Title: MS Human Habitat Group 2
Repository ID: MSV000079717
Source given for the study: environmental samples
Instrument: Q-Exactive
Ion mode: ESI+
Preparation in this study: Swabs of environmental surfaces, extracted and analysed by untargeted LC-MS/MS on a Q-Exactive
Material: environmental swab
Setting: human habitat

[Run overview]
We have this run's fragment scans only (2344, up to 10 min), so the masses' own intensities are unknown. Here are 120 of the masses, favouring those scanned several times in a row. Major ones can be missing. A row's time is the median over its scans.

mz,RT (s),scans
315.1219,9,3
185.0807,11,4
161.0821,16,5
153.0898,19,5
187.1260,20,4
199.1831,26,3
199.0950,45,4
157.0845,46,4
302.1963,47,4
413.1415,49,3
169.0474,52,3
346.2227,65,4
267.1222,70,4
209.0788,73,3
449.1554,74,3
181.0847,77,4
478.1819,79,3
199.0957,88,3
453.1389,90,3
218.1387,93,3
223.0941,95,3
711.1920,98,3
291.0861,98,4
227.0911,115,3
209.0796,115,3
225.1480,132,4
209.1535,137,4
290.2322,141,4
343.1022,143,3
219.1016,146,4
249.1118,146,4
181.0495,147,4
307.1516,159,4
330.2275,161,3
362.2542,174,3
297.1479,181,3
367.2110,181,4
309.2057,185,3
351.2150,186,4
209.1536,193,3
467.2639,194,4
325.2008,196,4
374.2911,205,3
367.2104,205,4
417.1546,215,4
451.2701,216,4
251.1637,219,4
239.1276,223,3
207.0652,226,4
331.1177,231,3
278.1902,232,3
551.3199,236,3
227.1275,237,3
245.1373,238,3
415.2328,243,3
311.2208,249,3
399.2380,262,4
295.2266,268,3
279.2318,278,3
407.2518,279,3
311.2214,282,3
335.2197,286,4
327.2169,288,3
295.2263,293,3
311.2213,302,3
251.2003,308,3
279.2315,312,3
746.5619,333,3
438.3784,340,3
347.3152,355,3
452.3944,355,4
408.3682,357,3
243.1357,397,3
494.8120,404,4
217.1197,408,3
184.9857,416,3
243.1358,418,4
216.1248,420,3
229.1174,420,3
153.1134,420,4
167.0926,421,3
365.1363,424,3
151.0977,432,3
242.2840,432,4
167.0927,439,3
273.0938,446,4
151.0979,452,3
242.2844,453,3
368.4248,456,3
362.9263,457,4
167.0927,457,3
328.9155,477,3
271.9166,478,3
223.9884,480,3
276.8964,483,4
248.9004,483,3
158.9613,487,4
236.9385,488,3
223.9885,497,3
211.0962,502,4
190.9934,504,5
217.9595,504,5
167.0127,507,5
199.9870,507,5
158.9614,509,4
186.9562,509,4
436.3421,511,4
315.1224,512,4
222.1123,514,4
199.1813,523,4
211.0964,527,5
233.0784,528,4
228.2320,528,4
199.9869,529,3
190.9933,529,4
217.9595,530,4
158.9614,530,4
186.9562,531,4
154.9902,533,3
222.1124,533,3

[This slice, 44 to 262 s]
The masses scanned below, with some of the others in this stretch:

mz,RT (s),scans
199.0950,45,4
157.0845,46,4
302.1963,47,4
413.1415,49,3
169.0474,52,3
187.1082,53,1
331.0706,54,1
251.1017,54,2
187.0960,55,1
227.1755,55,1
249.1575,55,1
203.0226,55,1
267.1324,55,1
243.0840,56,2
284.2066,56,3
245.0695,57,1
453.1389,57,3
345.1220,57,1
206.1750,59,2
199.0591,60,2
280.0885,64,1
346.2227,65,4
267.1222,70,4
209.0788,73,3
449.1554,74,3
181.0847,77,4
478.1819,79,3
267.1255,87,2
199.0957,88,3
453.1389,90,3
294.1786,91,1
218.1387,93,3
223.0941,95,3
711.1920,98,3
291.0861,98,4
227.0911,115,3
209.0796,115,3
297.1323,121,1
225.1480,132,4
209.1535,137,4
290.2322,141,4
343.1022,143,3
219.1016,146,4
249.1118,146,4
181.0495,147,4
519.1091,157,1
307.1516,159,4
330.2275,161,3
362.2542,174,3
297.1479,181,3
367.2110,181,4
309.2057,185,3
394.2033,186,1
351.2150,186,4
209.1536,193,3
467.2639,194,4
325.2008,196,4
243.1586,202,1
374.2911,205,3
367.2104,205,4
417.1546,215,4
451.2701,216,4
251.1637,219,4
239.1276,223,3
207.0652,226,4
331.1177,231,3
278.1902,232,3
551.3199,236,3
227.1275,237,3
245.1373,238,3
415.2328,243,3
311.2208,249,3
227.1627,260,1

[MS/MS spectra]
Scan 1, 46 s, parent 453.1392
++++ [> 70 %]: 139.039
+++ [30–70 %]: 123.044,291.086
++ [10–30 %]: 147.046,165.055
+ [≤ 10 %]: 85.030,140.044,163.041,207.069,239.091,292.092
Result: Tentatively Catechin 7-O-glucopyranoside, OCC1OC(Oc2cc(O)c3c(c2)OC(c2ccc(O)c(O)c2)C(O)C3)C(O)C(O)C1O or a related isomer (C21H24O11, [M+H]+). Class: Flavonoids.
Fragment ions:
- 123.044 = C7H7O2+
- 139.039 = C7H7O3+
- 165.055 = C9H9O3+
- 291.086 = C15H15O6+

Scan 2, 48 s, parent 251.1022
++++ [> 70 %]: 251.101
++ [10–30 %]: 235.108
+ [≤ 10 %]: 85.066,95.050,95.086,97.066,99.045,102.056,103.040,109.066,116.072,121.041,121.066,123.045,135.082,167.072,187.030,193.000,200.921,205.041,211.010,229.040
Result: Low-mass fragments fit 109.066 C7H9O+. No confident formula. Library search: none.

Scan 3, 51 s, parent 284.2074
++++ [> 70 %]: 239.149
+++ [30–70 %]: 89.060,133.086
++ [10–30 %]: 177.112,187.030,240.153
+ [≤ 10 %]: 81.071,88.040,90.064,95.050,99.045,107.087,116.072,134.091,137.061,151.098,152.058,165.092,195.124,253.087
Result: Tentatively 3,6,9,12,15-Pentaoxaheptadecan-1-ol, CCOCCOCCOCCOCCOCCO (C12H26O6, [M+NH4]+). Class: Organooxygen compounds.
Fragment ions:
- 89.060 = C4H9O2+
- 133.086 = C6H13O3+
- 239.149 = C10H23O6+ (loss of C2H7N)
Chance of each structure for C12H26O6 [M+NH4]+:
- 3,6,9,12,15-Pentaoxaheptadecan-1-ol, CCOCCOCCOCCOCCOCCO (0.52)
- not listed (0.48)

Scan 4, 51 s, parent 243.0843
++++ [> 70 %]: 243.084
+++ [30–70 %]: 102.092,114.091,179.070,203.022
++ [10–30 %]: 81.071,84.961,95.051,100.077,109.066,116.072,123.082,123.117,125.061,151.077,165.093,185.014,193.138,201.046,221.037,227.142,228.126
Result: No confident formula. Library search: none.

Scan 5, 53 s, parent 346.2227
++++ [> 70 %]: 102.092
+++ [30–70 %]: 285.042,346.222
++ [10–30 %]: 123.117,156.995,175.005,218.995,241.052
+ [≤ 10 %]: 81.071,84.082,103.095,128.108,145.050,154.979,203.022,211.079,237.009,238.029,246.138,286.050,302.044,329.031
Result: Best ion formula, uncertain: C17H32NO6+.
Fragment ions:
- 102.092 = C5H12NO+
- 123.117 = C9H15+
- 145.050 = C6H9O4+
- 346.222 = C17H32NO6+ precursor

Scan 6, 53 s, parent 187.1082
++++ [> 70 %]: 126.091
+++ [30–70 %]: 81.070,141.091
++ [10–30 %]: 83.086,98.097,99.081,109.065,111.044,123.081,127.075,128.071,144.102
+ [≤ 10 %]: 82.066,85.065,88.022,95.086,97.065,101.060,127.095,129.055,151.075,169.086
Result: Likely formula C8H14N2O3 ([M+H]+, ion C8H15N2O3+).
Fragment ions:
- 81.070 = C6H9+
- 82.066 = C5H8N+
- 83.086 = C6H11+
- 85.065 = C5H9O+
- 95.086 = C7H11+ (loss of CH4N2O3)
- 97.065 = C6H9O+ (loss of C2H6N2O2)
- 98.097 = C6H12N+ (loss of C2H3NO3)
- 99.081 = C6H11O+ (loss of C2H4N2O2)
- 101.060 = C5H9O2+ (loss of C3H6N2O)
- 109.065 = C7H9O+ (loss of CH6N2O2)
- 111.044 = C6H7O2+ (loss of C2H8N2O)
- 126.091 = C7H12NO+ (loss of CH3NO2)
- 127.075 = C7H11O2+ (loss of CH4N2O)
- 128.071 = C6H10NO2+ (loss of C2H5NO)
- 129.055 = C6H9O3+ (loss of C2H6N2)
- 144.102 = C7H14NO2+ (loss of HNCO)

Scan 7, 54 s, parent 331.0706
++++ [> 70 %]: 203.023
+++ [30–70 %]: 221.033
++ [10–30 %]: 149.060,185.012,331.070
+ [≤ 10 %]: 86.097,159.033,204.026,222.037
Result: Candidate ion formulas, none certain: C11H15N4O6S+, score 0.53. If right, neutral C11H14N4O6S, [M+H]+. Assuming C11H15N4O6S+: fragment formulas: 185.012 C4H9O6S+, 159.033 C4H7N4OS+, 149.060 C9H9O2+. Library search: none.

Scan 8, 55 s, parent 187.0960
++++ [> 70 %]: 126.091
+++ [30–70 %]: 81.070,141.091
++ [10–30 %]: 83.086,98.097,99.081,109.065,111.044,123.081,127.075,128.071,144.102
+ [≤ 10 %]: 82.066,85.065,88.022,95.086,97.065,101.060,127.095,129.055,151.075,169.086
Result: Likely formula C9H14O4 ([M+H]+, ion C9H15O4+).
Fragment ions:
- 81.070 = C6H9+
- 83.086 = C6H11+
- 85.065 = C5H9O+
- 95.086 = C7H11+ (loss of C2H4O4)
- 97.065 = C6H9O+ (loss of C3H6O3)
- 99.081 = C6H11O+ (loss of C3H4O3)
- 101.060 = C5H9O2+ (loss of C4H6O2)
- 109.065 = C7H9O+ (loss of C2H6O3)
- 111.044 = C6H7O2+ (loss of C3H8O2)
- 127.075 = C7H11O2+ (loss of C2H4O2)
- 129.055 = C6H9O3+ (loss of C3H6O)
- 141.091 = C8H13O2+ (loss of CH2O2)
- 151.075 = C9H11O2+ (loss of 2 H2O)
- 169.086 = C9H13O3+ (loss of H2O)

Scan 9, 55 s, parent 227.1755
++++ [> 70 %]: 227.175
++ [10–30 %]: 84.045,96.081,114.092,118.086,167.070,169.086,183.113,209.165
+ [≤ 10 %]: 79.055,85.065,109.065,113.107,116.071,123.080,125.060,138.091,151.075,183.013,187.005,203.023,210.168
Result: Ion formula C12H23N2O2+; adduct and structure open.
Fragment ions:
- 79.055 = C6H7+
- 84.045 = C4H6NO+
- 85.065 = C5H9O+
- 96.081 = C6H10N+
- 109.065 = C7H9O+
- 113.107 = C6H13N2+
- 114.092 = C6H12NO+
- 116.071 = C5H10NO2+
- 118.086 = C5H12NO2+
- 125.060 = C7H9O2+
- 138.091 = C8H12NO+ (loss of C4H11NO)
- 183.113 = C9H15N2O2+ (loss of C3H8)
- 209.165 = C12H21N2O+ (loss of H2O)
- 227.175 = C12H23N2O2+ precursor

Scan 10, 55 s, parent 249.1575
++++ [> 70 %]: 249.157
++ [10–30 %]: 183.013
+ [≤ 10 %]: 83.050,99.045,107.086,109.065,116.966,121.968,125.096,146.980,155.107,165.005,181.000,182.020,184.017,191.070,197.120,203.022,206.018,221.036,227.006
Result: Ion formula C12H22N2NaO2+; adduct and structure open. This ion alone may not settle the call.

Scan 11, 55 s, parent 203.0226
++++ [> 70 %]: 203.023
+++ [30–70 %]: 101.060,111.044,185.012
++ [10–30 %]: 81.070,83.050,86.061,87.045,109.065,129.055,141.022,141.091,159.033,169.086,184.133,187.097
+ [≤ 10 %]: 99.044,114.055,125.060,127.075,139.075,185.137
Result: Neutral losses: H2O to 185.012, CO2 to 159.033. Low-mass fragments fit 114.055 C5H8NO2+, 111.044 C6H7O2+, 99.044 C5H7O2+, 87.045 C4H7O2+, 86.061 C4H8NO+, 83.050 C5H7O+. No confident formula. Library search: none.

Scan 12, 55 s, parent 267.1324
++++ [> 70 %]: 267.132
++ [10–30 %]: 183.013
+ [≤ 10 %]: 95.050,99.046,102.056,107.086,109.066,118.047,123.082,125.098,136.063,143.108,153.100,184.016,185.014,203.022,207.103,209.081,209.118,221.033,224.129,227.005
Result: No confident formula. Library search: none.

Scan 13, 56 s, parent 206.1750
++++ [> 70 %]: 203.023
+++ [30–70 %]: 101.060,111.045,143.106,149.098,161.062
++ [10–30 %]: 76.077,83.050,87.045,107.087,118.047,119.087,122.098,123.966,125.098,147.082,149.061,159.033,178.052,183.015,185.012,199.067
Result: Likely formula C10H20O3 ([M+NH4]+, ion C10H24NO3+). Much of the strong signal is not assigned to this ion.

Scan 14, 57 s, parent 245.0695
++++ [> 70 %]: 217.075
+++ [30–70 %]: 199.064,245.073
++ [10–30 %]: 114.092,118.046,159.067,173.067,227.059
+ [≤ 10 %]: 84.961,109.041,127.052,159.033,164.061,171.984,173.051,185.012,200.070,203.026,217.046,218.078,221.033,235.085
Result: Reads as metal adduct ion. This scan alone may not settle the call.

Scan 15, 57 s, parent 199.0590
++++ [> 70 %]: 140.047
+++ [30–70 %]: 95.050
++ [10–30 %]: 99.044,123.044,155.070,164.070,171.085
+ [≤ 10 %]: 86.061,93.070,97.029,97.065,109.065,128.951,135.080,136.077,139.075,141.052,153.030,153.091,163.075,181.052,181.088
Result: Tentatively Syringic acid, COc1cc(C(=O)O)cc(OC)c1O or a related isomer (C9H10O5, [M+H]+). Class: Benzene and substituted derivatives.
Fragment ions:
- 93.070 = C7H9+
- 95.050 = C6H7O+
- 97.029 = C5H5O2+
- 97.065 = C6H9O+
- 99.044 = C5H7O2+
- 109.065 = C7H9O+ (loss of C2H2O4)
- 123.044 = C7H7O2+ (loss of C2H4O3)
- 140.047 = C7H8O3+•
- 155.070 = C8H11O3+ (loss of CO2)
Chance of each structure for C9H10O5 [M+H]+:
- Syringic acid, COc1cc(C(=O)O)cc(OC)c1O (0.25)
- 3-Hydroxy-4,5-dimethoxybenzoic acid, COc1cc(C(=O)O)cc(O)c1OC (0.16)
- not listed (0.59)

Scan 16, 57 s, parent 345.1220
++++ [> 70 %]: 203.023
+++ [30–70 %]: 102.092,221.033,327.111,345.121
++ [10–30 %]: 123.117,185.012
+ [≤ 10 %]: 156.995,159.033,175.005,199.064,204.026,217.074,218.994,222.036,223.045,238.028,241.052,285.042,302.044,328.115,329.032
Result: Neutral losses: H2O to 327.111. Low-mass fragments fit 123.117 C9H15+, 102.092 C5H12NO+. Candidate ion formulas, none certain: C14H22N2O6P+, score 0.09. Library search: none.

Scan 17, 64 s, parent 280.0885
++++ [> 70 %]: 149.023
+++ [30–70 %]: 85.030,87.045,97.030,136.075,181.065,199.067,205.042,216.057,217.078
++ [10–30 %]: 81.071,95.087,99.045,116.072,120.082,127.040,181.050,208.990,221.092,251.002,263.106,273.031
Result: No confident formula. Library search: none.

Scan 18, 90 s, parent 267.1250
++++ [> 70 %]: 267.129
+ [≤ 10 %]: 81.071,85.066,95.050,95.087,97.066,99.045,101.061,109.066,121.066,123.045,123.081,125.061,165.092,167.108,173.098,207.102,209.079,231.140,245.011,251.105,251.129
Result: Low-mass fragments fit 121.066 C8H9O+, 99.045 C5H7O2+. No confident formula. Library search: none.

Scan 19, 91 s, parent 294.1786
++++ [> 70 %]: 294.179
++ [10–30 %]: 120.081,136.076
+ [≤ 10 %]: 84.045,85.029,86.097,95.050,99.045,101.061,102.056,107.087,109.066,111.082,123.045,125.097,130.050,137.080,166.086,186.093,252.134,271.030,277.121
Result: Low-mass fragments fit 130.050 C5H8NO3+, 102.056 C4H8NO2+. No confident formula. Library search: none.

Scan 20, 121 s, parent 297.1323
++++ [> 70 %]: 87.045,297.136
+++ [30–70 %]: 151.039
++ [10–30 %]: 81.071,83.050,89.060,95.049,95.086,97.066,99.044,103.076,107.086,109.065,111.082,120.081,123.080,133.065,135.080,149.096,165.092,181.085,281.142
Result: Neutral losses: C6H10O5 to 135.080. Low-mass fragments fit 149.096 C10H13O+, 120.081 C8H10N+, 109.065 C7H9O+, 107.086 C8H11+, 103.076 C5H11O2+, 99.044 C5H7O2+, 97.066 C6H9O+, 95.086 C7H11+, 95.049 C6H7O+, 89.060 C4H9O2+, 87.045 C4H7O2+. Candidate ion formulas, none certain: C15H21O6+, score 0.26. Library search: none.

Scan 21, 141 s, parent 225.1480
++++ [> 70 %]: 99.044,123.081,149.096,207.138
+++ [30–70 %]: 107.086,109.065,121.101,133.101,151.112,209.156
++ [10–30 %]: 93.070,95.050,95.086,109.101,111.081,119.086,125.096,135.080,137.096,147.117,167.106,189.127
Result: Likely formula C13H20O3 ([M+H]+, ion C13H21O3+).
Fragment ions:
- 93.070 = C7H9+
- 95.050 = C6H7O+
- 95.086 = C7H11+
- 99.044 = C5H7O2+
- 107.086 = C8H11+
- 109.065 = C7H9O+
- 109.101 = C8H13+
- 111.081 = C7H11O+
- 119.086 = C9H11+
- 121.101 = C9H13+
- 133.101 = C10H13+ (loss of C3H8O3)
- 135.080 = C9H11O+ (loss of C4H10O2)
- 137.096 = C9H13O+ (loss of C4H8O2)
- 147.117 = C11H15+ (loss of C2H6O3)
- 149.096 = C10H13O+ (loss of C3H8O2)
- 151.112 = C10H15O+ (loss of C3H6O2)
- 167.106 = C10H15O2+ (loss of C3H6O)
- 189.127 = C13H17O+ (loss of 2 H2O)
- 207.138 = C13H19O2+ (loss of H2O)

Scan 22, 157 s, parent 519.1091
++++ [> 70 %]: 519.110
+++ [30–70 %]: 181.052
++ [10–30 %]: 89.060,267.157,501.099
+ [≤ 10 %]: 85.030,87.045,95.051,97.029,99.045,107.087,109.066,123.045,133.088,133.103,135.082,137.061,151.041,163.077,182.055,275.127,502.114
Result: Best ion formula, uncertain: C22H24NaO13+. This ion alone may not settle the call.

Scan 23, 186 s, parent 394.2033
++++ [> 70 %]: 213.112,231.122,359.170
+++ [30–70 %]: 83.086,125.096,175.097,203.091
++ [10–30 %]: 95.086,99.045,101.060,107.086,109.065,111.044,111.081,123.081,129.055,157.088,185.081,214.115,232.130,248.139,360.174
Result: Low-mass fragments fit 129.055 C6H9O3+, 111.081 C7H11O+, 111.044 C6H7O2+, 109.065 C7H9O+, 107.086 C8H11+, 101.060 C5H9O2+, 99.045 C5H7O2+, 95.086 C7H11+, 83.086 C6H11+. No confident formula. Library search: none.

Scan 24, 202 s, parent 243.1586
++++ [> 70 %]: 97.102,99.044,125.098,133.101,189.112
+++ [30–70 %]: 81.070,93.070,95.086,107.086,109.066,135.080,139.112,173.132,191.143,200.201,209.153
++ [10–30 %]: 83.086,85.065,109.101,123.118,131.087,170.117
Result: Likely formula C13H22O4 ([M+H]+, ion C13H23O4+).
Fragment ions:
- 81.070 = C6H9+
- 83.086 = C6H11+
- 85.065 = C5H9O+
- 93.070 = C7H9+
- 95.086 = C7H11+
- 97.102 = C7H13+
- 99.044 = C5H7O2+
- 107.086 = C8H11+
- 109.101 = C8H13+
- 133.101 = C10H13+
- 139.112 = C9H15O+
- 189.112 = C9H17O4+ (loss of C4H6)

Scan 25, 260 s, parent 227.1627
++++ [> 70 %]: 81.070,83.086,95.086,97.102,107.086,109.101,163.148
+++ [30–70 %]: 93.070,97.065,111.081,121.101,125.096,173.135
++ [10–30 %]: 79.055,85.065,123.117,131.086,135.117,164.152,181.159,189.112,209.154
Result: Tentatively Brassylic acid, O=C(O)CCCCCCCCCCCC(=O)O or a related isomer (C13H24O4, [M+H-H2O]+).
Fragment ions:
- 79.055 = C6H7+
- 81.070 = C6H9+
- 83.086 = C6H11+
- 85.065 = C5H9O+
- 93.070 = C7H9+
- 95.086 = C7H11+
- 97.065 = C6H9O+
- 97.102 = C7H13+
- 107.086 = C8H11+
- 109.101 = C8H13+
- 111.081 = C7H11O+
- 121.101 = C9H13+
- 123.117 = C9H15+
- 131.086 = C10H11+
- 135.117 = C10H15+ (loss of C3H8O3)
- 163.148 = C12H19+ (loss of CH2O2 + H2O)
- 181.159 = C12H21O+ (loss of CH2O2)
- 209.154 = C13H21O2+ (loss of H2O)

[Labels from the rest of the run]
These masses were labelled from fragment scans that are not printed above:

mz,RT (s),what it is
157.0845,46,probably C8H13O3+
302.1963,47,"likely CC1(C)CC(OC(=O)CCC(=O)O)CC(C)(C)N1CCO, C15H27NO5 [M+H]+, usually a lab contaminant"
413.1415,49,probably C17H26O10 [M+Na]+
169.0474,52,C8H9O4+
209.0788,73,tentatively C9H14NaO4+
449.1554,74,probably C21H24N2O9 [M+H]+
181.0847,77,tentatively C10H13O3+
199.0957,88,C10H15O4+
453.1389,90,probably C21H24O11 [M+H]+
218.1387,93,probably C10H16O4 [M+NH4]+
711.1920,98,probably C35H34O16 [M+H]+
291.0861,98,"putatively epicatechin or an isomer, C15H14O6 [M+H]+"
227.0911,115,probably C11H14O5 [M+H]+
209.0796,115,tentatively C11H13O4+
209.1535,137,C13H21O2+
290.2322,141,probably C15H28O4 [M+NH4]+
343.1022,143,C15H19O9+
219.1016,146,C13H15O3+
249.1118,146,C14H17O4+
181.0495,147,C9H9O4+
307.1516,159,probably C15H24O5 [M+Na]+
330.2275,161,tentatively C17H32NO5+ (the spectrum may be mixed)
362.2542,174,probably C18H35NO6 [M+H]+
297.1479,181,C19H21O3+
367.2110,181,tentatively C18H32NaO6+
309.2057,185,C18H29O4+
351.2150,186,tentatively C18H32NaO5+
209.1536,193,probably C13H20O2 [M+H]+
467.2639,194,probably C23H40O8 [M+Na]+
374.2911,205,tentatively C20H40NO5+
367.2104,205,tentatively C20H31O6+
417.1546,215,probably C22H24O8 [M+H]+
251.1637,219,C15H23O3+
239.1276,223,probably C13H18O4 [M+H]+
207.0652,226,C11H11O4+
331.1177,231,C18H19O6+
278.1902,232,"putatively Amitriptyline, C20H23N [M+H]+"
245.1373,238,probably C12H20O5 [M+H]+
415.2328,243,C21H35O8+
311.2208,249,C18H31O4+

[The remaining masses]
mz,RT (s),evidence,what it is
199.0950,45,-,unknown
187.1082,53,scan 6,probably C8H14N2O3 [M+H]+
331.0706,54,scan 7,unknown
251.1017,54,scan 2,unknown
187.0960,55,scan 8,probably C9H14O4 [M+H]+
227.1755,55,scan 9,C12H23N2O2+
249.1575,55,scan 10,probably C12H22N2NaO2+
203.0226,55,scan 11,unknown
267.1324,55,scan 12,unknown
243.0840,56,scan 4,unknown
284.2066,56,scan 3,"tentatively 3,6,9,12,15-Pentaoxaheptadecan-1-ol, C12H26O6 [M+NH4]+, usually a lab contaminant"
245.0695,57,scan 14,probably a metal adduct ion
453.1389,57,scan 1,"tentatively Catechin 7-O-glucopyranoside or an isomer, C21H24O11 [M+H]+"
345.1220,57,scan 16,unknown
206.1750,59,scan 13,probably C10H20O3 [M+NH4]+ (the spectrum may be mixed)
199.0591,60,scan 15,"tentatively Syringic acid or an isomer, C9H10O5 [M+H]+"
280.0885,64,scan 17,unknown
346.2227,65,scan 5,tentatively C17H32NO6+
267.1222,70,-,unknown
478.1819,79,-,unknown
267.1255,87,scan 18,unknown
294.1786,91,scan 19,unknown
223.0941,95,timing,probably [M+Na]+ of the molecule that gives 218.1387 (C10H16O4)
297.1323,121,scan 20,unknown
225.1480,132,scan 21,probably C13H20O3 [M+H]+
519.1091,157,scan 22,tentatively C22H24NaO13+
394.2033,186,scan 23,unknown
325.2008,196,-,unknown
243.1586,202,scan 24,probably C13H22O4 [M+H]+
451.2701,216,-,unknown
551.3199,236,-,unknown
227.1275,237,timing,probably [M+H-H2O]+ of the molecule that gives 245.1373 (C12H20O5)
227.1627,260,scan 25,"tentatively Brassylic acid or an isomer, C13H24O4 [M+H-H2O]+, usually a lab contaminant"

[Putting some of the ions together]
- At 93 s, 2 masses probably come from one molecule, C10H16O4: 218.1387 [M+NH4]+ and 223.0941 [M+Na]+.
- At 238 s, 2 masses probably come from one molecule, C12H20O5: 245.1373 [M+H]+ and 227.1275 [M+H-H2O]+.